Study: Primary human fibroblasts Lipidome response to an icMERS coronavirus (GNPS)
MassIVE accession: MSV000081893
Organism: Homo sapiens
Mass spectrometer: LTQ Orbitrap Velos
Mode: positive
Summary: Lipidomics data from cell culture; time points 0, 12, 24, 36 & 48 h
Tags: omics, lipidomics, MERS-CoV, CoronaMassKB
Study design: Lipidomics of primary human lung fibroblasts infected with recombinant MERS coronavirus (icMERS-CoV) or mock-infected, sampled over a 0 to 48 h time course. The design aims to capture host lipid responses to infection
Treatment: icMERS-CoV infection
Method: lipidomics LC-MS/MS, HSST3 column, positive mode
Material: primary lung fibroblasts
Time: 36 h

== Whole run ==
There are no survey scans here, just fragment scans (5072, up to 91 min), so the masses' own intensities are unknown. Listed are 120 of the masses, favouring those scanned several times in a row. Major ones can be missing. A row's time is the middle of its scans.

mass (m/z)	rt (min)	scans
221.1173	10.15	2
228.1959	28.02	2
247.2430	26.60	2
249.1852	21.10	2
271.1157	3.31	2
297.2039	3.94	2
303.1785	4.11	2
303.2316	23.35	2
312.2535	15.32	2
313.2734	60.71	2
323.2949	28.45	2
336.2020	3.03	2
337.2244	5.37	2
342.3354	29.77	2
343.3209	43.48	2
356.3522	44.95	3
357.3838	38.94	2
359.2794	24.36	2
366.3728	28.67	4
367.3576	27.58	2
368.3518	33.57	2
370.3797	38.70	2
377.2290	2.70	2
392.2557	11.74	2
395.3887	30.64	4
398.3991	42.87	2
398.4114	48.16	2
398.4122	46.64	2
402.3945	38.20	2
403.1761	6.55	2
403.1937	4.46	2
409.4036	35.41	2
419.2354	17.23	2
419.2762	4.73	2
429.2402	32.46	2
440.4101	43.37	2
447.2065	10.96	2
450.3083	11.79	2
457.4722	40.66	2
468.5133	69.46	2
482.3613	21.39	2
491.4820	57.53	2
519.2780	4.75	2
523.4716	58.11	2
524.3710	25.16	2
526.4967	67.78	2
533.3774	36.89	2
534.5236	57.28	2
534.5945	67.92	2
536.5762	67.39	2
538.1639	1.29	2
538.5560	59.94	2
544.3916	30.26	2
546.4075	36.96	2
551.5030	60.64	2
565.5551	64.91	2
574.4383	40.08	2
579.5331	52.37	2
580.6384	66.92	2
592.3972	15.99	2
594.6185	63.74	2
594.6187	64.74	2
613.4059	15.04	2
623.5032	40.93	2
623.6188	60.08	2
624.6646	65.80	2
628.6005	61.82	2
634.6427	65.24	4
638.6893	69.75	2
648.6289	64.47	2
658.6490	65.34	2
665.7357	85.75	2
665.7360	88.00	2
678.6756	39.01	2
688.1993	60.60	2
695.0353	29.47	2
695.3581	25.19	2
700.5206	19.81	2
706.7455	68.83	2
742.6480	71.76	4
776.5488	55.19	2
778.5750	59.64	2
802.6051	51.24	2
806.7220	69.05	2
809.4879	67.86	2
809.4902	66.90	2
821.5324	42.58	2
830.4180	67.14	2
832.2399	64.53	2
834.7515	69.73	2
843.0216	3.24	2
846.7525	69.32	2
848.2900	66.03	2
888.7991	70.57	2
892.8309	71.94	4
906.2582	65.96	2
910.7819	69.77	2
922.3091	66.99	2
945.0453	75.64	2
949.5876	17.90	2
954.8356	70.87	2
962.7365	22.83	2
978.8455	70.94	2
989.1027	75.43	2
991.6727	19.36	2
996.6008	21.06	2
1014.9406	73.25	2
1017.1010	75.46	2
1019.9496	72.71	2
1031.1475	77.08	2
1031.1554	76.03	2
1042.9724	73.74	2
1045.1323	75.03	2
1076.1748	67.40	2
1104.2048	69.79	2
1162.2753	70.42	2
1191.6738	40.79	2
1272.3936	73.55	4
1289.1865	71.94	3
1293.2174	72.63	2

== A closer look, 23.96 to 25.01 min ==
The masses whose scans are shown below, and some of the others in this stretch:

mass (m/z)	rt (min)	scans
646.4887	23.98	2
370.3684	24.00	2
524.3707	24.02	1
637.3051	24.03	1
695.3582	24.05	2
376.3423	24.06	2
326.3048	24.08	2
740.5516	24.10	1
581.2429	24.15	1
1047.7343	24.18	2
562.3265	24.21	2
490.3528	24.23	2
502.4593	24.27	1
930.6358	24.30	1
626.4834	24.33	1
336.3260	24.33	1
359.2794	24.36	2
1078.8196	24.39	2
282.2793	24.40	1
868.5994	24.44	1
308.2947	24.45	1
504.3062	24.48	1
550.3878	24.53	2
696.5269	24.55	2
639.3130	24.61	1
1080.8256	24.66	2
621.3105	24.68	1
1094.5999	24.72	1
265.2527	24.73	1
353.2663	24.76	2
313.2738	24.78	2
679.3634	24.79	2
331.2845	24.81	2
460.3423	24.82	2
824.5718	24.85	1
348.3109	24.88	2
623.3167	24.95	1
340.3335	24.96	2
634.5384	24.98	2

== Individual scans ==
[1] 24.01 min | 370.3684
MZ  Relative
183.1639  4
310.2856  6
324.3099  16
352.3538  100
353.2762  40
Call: Best ion formula, uncertain: C23H48NO2+.

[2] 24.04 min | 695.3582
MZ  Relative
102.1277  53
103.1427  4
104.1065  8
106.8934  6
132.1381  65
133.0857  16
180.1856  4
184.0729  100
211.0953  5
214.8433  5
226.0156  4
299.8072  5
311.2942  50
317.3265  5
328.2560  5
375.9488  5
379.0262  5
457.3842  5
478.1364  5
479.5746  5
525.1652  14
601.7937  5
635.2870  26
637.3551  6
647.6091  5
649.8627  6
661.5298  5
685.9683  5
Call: Small ions: 132.1381 C7H18NO+, 104.1065 C5H14NO+, 102.1277 C6H16N+.

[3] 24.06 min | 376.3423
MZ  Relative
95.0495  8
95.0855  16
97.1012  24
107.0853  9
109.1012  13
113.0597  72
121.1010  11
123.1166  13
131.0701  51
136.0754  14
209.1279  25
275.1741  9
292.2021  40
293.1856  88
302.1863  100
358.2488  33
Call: Best ion formula, uncertain: C21H46NO4+. This scan alone may not settle the call.

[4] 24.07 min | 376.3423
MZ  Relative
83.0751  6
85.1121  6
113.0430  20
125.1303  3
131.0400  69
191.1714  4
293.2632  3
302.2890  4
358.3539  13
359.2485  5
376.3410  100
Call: Best ion formula, uncertain: C21H46NO4+. This scan alone may not settle the call.

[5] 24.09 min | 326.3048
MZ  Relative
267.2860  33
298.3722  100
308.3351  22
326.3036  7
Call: The ion is C20H40NO2+. Some main peaks are unassigned, so the spectrum may be mixed.

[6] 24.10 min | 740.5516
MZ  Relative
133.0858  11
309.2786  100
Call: Ion C38H78NO12+, likely [M+NH4]+ of C38H74O12; structure open. Estimated probability 0.96. Likely class: Fatty Acyls.
Chance of each structure for C38H74O12 [M+NH4]+:
- 22% CCCCCCCCC=CCCCCCCCC(=O)OCCOCCOCCOCCOCCOCCOCCOCCOCCOCCO (in silico)
- 78% not listed
Peaks:
- 309.2786 C20H37O2+
- 133.0858 C6H13O3+

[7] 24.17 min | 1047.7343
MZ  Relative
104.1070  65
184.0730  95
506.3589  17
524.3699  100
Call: The ion is C52H109N2O14P2+. Estimated probability 0.99. Likely class: Glycerophospholipids.
Peaks:
- 506.3589 C26H53NO6P+
- 184.0730 C5H15NO4P+
- 104.1070 C5H14NO+

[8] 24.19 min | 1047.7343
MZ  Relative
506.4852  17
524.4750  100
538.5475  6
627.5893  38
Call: The ion is C52H109N2O14P2+. This scan alone may not settle the call. Some main peaks are unassigned, so the spectrum may be mixed.

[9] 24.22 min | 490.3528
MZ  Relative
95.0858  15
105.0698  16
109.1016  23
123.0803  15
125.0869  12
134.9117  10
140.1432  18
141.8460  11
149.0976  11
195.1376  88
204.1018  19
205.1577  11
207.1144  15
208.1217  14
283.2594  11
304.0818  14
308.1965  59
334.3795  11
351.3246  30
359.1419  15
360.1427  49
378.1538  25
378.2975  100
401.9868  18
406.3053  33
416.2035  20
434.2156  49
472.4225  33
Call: Best ion formula, uncertain: C29H48NO5+.

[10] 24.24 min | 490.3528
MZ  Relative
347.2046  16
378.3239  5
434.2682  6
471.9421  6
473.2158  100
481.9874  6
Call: Best ion formula, uncertain: C29H48NO5+. This scan alone may not settle the call. Some main peaks are unassigned, so the spectrum may be mixed.

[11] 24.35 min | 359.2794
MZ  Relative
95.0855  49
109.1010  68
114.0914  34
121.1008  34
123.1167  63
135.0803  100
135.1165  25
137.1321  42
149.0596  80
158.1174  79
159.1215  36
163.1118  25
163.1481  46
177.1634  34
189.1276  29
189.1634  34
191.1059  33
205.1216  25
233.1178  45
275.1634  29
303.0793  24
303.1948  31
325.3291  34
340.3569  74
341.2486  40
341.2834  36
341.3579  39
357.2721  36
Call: Small ions: 137.1321 C10H17+, 135.1165 C10H15+, 123.1167 C9H15+, 121.1008 C9H13+, 109.1010 C8H13+, 95.0855 C7H11+.

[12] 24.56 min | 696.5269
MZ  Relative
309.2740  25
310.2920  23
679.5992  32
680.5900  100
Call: The ion is C36H74NO11+. This scan alone may not settle the call. Some main peaks are unassigned, so the spectrum may be mixed.

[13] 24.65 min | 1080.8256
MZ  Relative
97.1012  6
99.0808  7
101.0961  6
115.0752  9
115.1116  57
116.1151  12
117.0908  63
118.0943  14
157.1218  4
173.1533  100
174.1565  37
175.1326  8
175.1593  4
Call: Small ions: 99.0808 C6H11O+, 97.1012 C7H13+.

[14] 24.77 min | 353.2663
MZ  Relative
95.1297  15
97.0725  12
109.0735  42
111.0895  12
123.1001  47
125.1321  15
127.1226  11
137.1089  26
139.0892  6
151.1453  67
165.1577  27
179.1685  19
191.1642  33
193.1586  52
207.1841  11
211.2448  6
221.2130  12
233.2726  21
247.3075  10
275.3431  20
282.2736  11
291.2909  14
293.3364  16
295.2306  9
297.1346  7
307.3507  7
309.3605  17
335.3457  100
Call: Best ion formula, uncertain: C19H38NaO4+. This ion alone may not settle the call.

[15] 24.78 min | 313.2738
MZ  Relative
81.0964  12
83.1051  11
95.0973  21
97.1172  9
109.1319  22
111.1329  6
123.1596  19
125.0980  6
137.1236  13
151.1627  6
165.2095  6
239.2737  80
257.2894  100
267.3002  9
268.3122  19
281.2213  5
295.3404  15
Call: The ion is C19H37O3+. This scan alone may not settle the call.

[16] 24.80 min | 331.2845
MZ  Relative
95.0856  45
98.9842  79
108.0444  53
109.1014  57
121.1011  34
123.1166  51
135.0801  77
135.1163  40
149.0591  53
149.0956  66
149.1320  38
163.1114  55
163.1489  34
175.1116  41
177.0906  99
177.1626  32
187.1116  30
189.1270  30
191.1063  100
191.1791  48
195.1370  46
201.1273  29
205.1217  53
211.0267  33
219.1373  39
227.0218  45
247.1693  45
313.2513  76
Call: Ion C19H39O4+, likely [M+H]+ of C19H38O4; structure open.

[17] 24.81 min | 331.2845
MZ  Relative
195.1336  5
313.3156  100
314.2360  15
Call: Best ion formula, uncertain: C19H39O4+. This scan alone may not settle the call. Some main peaks are unassigned, so the spectrum may be mixed.

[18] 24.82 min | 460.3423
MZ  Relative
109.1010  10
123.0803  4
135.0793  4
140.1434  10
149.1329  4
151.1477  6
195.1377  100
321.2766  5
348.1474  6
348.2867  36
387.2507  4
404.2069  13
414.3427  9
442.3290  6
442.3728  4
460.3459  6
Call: Best ion formula, uncertain: C28H46NO4+. Estimated probability 0.69.
Peaks:
- 460.3459 precursor
- 442.3290 C28H44NO3+ (loss of H2O)
- 387.2507 C24H35O4+ (loss of C4H11N)
- 321.2766 C21H37O2+ (loss of C7H9NO2)
- 195.1377 C12H19O2+
- 151.1477 C11H19+
- 149.1329 C11H17+
- 140.1434 C9H18N+
- 123.0803 C8H11O+
- 109.1010 C8H13+

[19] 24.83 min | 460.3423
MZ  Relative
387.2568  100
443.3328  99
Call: Best ion formula, uncertain: C28H46NO4+. This scan alone may not settle the call.

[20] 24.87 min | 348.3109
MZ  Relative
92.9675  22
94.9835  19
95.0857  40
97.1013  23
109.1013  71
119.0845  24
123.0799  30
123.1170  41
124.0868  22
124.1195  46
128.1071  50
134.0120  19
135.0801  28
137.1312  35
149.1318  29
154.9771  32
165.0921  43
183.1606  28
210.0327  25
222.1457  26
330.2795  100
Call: Small ions: 123.1170 C9H15+, 109.1013 C8H13+, 97.1013 C7H13+, 95.0857 C7H11+.

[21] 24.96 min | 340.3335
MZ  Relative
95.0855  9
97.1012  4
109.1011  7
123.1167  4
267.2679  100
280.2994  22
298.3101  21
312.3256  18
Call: Small ions: 109.1011 C8H13+, 95.0855 C7H11+. Tentative formulas, best first: C20H42N3O+, score 0.16.

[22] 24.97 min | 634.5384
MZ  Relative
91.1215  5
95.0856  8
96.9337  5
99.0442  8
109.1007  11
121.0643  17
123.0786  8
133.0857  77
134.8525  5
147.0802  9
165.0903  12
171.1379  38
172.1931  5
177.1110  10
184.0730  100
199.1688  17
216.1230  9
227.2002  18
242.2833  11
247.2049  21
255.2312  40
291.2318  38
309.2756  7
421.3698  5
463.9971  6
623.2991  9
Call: Small ions: 109.1007 C8H13+, 95.0856 C7H11+.

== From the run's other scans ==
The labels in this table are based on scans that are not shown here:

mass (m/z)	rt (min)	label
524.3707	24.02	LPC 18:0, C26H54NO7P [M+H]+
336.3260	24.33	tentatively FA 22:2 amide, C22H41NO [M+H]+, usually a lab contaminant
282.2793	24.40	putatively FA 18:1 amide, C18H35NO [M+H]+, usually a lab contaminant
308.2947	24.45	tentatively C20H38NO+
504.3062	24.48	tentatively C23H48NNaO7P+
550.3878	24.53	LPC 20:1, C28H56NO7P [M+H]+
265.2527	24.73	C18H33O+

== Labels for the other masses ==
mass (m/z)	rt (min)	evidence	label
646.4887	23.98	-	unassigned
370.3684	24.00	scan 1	tentatively C23H48NO2+
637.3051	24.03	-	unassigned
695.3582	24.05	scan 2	unassigned
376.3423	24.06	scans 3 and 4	tentatively C21H46NO4+
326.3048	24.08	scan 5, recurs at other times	probably C20H40NO2+ (the spectrum may be mixed) (perhaps background, or a peak's tail)
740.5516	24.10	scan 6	probably C38H74O12 [M+NH4]+
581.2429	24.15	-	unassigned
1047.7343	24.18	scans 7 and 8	C52H109N2O14P2+
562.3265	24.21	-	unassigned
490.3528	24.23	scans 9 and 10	tentatively C29H48NO5+
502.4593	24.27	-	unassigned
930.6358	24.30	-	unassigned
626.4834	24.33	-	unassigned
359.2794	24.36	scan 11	unassigned
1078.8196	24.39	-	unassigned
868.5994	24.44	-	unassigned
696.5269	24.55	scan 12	probably C36H74NO11+ (the spectrum may be mixed)
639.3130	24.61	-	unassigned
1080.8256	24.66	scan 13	unassigned
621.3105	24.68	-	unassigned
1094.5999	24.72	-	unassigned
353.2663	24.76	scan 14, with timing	probably [M+Na]+ of the molecule that gives 331.2845 (C19H38O4)
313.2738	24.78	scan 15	probably C19H37O3+
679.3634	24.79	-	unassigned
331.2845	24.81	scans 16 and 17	probably C19H38O4 [M+H]+
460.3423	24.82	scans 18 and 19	tentatively C28H46NO4+
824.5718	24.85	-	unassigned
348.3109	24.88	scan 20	unassigned
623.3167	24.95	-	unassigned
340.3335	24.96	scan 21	unassigned
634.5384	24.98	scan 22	unassigned

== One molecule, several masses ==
- At 24.81 min, 2 masses probably come from one molecule, C19H38O4: 331.2845 [M+H]+ and 353.2663 [M+Na]+.